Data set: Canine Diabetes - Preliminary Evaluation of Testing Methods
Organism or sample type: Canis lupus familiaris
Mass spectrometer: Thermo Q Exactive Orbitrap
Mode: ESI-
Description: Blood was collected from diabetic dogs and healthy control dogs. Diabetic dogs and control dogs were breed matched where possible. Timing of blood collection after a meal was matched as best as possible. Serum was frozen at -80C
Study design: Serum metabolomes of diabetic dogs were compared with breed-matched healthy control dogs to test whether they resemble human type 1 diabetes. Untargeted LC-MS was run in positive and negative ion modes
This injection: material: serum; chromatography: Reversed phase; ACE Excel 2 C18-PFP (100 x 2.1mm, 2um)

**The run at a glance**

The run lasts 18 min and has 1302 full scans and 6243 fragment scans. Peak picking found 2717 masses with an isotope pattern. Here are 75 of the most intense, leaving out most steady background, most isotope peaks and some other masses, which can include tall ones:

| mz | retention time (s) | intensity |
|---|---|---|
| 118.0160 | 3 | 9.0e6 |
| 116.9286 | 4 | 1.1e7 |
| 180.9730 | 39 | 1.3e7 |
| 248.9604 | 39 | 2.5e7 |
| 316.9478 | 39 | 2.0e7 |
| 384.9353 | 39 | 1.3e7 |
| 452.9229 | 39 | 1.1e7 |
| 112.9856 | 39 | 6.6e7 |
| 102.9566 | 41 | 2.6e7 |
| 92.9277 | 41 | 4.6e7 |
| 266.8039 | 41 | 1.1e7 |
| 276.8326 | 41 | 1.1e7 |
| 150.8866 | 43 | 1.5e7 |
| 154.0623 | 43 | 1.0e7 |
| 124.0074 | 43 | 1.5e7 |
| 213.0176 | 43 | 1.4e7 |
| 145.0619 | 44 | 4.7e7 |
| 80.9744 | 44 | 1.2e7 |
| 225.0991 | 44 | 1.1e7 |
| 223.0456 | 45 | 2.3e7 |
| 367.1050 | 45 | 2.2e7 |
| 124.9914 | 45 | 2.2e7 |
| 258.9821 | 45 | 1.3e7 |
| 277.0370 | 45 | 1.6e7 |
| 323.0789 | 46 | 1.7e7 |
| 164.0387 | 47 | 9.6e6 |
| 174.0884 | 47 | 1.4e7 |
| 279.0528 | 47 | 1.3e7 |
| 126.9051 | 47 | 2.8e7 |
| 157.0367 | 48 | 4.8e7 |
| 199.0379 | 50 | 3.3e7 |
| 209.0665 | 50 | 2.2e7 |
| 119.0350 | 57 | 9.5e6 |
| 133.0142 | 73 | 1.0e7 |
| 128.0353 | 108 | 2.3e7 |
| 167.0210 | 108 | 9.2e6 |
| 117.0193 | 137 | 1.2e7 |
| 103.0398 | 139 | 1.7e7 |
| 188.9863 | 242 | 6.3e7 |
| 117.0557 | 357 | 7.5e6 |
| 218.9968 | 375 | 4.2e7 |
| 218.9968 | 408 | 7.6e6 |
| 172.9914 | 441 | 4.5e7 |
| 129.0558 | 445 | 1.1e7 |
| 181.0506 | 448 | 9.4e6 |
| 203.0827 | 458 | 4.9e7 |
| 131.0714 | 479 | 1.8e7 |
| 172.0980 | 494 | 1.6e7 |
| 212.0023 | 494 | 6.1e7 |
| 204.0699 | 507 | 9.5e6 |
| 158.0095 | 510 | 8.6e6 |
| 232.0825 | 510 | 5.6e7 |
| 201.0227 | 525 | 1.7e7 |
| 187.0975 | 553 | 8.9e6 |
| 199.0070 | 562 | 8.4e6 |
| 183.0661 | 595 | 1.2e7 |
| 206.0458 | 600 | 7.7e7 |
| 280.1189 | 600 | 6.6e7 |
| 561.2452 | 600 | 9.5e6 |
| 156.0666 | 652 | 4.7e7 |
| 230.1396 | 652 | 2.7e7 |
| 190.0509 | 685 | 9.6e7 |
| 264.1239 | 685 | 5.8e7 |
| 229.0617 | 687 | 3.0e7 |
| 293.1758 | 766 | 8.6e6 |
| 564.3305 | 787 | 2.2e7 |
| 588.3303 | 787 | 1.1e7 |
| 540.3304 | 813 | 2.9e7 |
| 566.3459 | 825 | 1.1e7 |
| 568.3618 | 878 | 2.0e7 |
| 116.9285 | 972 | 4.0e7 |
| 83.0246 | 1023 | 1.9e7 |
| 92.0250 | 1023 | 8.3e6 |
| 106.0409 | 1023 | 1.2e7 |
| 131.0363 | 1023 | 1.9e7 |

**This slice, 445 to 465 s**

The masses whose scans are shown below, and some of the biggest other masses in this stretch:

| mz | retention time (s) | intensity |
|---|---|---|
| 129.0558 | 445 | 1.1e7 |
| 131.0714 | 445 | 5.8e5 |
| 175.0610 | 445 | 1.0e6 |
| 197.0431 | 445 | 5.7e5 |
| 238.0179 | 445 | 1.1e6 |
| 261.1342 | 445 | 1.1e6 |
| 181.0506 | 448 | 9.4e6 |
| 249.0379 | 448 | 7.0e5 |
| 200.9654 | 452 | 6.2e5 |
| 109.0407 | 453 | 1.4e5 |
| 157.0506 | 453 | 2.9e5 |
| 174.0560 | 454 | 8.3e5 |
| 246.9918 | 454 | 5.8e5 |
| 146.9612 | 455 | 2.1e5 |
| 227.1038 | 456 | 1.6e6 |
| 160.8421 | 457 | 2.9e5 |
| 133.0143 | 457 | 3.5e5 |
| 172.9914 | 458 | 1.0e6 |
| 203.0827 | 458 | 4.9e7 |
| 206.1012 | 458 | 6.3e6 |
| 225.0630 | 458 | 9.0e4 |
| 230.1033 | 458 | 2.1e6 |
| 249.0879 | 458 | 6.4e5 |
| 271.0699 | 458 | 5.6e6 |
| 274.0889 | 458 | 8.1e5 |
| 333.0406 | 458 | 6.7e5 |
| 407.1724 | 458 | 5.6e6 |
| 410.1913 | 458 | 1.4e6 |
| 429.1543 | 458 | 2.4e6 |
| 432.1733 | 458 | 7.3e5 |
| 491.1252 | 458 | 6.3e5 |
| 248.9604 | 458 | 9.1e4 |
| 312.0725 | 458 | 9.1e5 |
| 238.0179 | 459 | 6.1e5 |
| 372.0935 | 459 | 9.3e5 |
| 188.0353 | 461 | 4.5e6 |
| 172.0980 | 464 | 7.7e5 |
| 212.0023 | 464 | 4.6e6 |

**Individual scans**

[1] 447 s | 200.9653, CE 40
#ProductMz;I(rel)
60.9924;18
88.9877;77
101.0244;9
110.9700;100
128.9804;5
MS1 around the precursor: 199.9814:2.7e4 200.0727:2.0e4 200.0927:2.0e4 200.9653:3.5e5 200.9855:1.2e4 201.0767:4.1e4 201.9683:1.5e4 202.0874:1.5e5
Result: Likely inorganic or metal-containing ion. (p = 0.80)

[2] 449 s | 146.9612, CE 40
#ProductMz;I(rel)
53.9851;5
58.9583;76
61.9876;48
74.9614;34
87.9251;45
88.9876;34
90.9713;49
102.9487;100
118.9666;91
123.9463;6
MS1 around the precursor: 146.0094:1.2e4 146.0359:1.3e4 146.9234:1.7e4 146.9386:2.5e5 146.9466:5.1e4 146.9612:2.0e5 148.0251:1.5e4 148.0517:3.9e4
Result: Likely inorganic or metal-containing ion. (p = 0.80) The spectrum may be mixed.

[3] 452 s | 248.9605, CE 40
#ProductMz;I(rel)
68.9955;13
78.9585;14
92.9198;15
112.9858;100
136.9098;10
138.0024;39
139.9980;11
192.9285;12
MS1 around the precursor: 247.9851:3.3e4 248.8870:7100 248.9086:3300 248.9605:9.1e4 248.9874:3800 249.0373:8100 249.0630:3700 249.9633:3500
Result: Likely inorganic or metal-containing ion. A better scan would help confirm this. (p = 0.78)

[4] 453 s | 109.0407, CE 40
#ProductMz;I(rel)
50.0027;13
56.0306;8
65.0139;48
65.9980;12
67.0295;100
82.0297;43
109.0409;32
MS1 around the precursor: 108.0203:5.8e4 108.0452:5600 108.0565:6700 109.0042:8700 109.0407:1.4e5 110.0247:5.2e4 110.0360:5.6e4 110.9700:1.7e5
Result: Ion C5H5N2O-, likely [M-H]- of C5H6N2O; structure open. (p = 0.95).
Peak formulas, by exact mass:
  50.0027 = C3N- loss of C2H5NO
  65.0139 = C3HN2- loss of C2H4O
  65.9980 = C3NO- loss of C2H5N
  67.0295 = C3H3N2- loss of C2H2O
  82.0297 = C4H4NO- loss of HCN
  109.0409 = precursor
Structure candidates for C5H6N2O [M-H]-, most likely first:
  N-[(Z)-2-cyanoethenyl]acetamide, CC(=O)NC=CC#N: 15%
  N-(1-cyanoethenyl)acetamide, C=C(C#N)NC(C)=O: 12%
  1-Acetylimidazole, CC(=O)n1ccnc1: 4%
  other: 69%

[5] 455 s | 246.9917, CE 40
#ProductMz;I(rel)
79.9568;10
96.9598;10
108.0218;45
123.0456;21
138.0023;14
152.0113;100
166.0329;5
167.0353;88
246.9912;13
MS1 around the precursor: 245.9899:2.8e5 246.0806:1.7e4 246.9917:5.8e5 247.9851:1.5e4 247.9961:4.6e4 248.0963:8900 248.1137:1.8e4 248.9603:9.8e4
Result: Ion C8H7O7S-, likely [M-H]- of C8H8O7S; structure open. (p = 0.99). Likely class: Benzene and substituted derivatives.
Peak formulas, by exact mass:
  96.9598 = HO4S-
  108.0218 = C6H4O2-•
  123.0456 = C7H7O2-
  152.0113 = C7H4O4-•
  167.0353 = C8H7O4- loss of SO3
  246.9912 = precursor
Structure candidates for C8H8O7S [M-H]-, most likely first:
  vanillic acid sulfateacid lactone, COc1cc(C(=O)O)ccc1OS(=O)(=O)O: 19%
  4-methoxy-3-(sulfooxy)benzoic acid, COc1ccc(C(=O)O)cc1OS(=O)(=O)O: 16%
  other: 65%

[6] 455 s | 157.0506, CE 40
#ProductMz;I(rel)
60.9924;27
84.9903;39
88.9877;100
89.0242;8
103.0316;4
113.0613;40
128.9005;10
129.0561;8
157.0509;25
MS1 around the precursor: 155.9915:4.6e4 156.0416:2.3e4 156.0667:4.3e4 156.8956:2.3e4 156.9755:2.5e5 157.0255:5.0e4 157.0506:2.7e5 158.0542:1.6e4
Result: Ion C7H9O4-, likely [M-H]- of C7H10O4; structure open. (p = 0.93).
Peak formulas, by exact mass:
  60.9924 = CHO3- loss of C6H8O
  88.9877 = C2HO4- loss of C5H8
  89.0242 = C3H5O3- loss of C4H4O
  113.0613 = C6H9O2- loss of CO2
  129.0561 = C6H9O3- loss of CO
  157.0509 = precursor

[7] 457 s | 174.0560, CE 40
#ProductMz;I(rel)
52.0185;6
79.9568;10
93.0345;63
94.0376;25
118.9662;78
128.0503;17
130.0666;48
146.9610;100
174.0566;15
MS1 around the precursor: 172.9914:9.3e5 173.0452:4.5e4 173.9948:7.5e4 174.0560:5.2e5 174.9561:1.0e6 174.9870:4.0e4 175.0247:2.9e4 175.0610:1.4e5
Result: The ion is C10H8NO2-. Some main peaks are unassigned, so the spectrum may be mixed.

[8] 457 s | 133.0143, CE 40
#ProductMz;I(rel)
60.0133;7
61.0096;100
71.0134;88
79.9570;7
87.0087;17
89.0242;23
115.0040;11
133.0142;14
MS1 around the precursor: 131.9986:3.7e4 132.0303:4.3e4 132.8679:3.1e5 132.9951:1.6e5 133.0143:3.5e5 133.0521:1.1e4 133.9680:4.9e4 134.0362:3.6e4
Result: The ion is C4H5O5-. (p = 1.00) The spectrum may be mixed.
Peak formulas, by exact mass:
  71.0134 = C3H3O2- loss of CH2O3
  87.0087 = C3H3O3- loss of CH2O2
  89.0242 = C3H5O3- loss of CO2
  115.0040 = C4H3O4- loss of H2O
  133.0142 = precursor

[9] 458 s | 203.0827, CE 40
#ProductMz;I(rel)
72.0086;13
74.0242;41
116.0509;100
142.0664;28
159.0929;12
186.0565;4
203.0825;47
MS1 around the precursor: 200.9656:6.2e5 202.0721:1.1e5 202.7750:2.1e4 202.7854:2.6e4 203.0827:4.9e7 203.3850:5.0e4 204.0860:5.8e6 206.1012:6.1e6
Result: [M-H]- of Tryptophan (C11H12N2O2); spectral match. NC(Cc1c[nH]c2ccccc12)C(=O)O.
Peak formulas, by exact mass:
  72.0086 = C2H2NO2-
  74.0242 = C2H4NO2- glycinate
  116.0509 = C8H6N- (piece *c1c[nH]c2ccccc12)
  142.0664 = C10H8N- loss of CH3NO2
  159.0929 = C10H11N2- loss of CO2
  186.0565 = C11H8NO2- loss of NH3
  203.0825 = precursor

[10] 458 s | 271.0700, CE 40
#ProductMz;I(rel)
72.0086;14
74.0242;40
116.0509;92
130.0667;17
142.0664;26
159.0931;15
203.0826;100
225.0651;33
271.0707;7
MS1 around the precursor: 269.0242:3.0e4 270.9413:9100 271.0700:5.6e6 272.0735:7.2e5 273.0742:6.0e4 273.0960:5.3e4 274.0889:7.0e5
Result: Comes out with scan 9, and the two masses fit one molecule, C11H12N2O2, as [M-H]- there and [M-H+HCOONa]- here. The ion is then C12H12N2NaO4-.
Peak formulas, by exact mass:
  72.0086 = C2H2NO2-
  74.0242 = C2H4NO2-
  116.0509 = C8H6N-
  130.0667 = C9H8N-
  142.0664 = C10H8N-
  159.0931 = C10H11N2-
  203.0826 = C11H11N2O2- loss of CHNaO2
  225.0651 = C11H10N2NaO2- loss of CH2O2
  271.0707 = precursor

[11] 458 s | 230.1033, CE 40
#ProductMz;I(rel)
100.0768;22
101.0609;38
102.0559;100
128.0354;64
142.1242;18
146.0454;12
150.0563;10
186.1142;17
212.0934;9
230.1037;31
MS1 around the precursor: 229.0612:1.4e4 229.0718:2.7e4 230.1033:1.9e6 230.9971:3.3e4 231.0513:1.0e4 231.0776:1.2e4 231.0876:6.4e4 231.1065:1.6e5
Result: The ion is C10H16NO5-. (p = 1.00).
Peak formulas, by exact mass:
  100.0768 = C5H10NO-
  101.0609 = C5H9O2-
  102.0559 = C4H8NO2-
  128.0354 = C5H6NO3-
  142.1242 = C8H16NO- loss of C2O4
  146.0454 = C5H8NO4- loss of C5H8O
  150.0563 = C8H8NO2-
  186.1142 = C9H16NO3- loss of CO2
  212.0934 = C10H14NO4- loss of H2O
  230.1037 = precursor

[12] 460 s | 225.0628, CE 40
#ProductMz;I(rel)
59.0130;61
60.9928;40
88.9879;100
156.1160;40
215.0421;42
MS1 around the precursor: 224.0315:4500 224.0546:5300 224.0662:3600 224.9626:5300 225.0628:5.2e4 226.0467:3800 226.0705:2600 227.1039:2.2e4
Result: Tentative composition C8H9N4O4-. (p = 0.54).
Peak formulas, by exact mass:
  59.0130 = C2H3O2-
  60.9928 = CHO3-
  88.9879 = C2HO4-

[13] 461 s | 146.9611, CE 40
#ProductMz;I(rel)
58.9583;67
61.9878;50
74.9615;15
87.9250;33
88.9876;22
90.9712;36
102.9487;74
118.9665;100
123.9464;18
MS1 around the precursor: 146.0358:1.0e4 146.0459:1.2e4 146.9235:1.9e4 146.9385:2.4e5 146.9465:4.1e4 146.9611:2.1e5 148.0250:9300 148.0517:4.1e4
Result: Likely inorganic or metal-containing ion. (p = 0.80) The spectrum may be mixed.

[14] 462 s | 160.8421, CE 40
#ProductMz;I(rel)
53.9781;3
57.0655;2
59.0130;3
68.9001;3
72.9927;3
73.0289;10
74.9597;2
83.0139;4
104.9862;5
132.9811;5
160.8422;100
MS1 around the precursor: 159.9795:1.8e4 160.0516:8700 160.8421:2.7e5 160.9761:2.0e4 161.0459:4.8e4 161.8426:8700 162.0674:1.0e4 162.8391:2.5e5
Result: No confident formula. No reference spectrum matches.

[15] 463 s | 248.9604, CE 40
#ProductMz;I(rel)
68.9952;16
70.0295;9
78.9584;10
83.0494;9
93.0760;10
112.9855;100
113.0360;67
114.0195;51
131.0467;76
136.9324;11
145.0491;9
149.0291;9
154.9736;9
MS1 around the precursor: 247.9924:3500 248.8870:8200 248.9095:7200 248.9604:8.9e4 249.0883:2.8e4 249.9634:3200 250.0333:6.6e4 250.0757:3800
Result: Likely inorganic or metal-containing ion. A better scan would help confirm this. (p = 0.78)

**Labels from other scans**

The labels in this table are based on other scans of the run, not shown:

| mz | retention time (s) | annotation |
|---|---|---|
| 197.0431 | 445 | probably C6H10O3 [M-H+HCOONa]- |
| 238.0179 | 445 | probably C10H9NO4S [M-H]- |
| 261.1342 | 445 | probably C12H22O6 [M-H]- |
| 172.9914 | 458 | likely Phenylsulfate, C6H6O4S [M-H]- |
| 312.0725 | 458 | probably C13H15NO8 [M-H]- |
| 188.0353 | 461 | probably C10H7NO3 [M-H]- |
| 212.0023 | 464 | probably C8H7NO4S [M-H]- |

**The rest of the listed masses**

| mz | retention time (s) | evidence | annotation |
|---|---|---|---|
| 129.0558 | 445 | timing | probably [M-H]- of the molecule that gives 197.0431 (C6H10O3) |
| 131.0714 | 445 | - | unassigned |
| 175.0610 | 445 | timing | probably [M+HCOO]- of the molecule that gives 197.0431 (C6H10O3) |
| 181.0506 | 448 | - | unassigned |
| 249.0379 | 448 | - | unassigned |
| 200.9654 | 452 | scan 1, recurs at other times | probably an inorganic or metal-containing ion (perhaps background, or a peak's tail) |
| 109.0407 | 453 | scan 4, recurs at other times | probably C5H6N2O [M-H]- (perhaps background, or a peak's tail) |
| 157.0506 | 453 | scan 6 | probably C7H10O4 [M-H]- |
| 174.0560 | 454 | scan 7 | probably C10H8NO2- (the spectrum may be mixed) |
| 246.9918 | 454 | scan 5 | probably C8H8O7S [M-H]- |
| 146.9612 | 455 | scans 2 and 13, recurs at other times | probably an inorganic or metal-containing ion (perhaps background, or a peak's tail) |
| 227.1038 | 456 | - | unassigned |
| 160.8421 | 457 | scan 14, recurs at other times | unassigned (perhaps background, or a peak's tail) |
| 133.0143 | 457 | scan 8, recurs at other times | C4H5O5- (the spectrum may be mixed) (perhaps background, or a peak's tail) |
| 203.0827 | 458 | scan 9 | putatively Tryptophan, C11H12N2O2 [M-H]- |
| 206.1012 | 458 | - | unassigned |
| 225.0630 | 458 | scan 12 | tentatively C8H9N4O4- |
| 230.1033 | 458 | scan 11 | C10H16NO5- |
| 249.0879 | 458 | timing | probably [M+HCOO]- of the molecule that gives 203.0827 (putatively Tryptophan) |
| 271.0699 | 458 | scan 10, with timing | probably [M-H+HCOONa]- of the molecule that gives 203.0827 (putatively Tryptophan) |
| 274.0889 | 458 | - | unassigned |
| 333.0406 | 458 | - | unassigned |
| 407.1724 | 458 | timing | probably [2M-H]- of the molecule that gives 203.0827 (putatively Tryptophan) |
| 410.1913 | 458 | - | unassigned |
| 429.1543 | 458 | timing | probably [2M+Na-2H]- of the molecule that gives 203.0827 (putatively Tryptophan) |
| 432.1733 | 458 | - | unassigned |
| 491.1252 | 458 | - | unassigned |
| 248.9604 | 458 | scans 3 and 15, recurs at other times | probably an inorganic or metal-containing ion (perhaps background, or a peak's tail) |
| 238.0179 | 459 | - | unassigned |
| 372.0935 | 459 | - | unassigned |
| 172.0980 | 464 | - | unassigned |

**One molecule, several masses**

- At 445 s, 3 masses probably come from one molecule, C6H10O3: 197.0431 [M-H+HCOONa]-, 129.0558 [M-H]- and 175.0610 [M+HCOO]-.
- At 458 s, 5 masses probably come from one molecule, putatively Tryptophan (C11H12N2O2): 203.0827 [M-H]-, 249.0879 [M+HCOO]-, 271.0699 [M-H+HCOONa]-, 407.1724 [2M-H]- and 429.1543 [2M+Na-2H]-.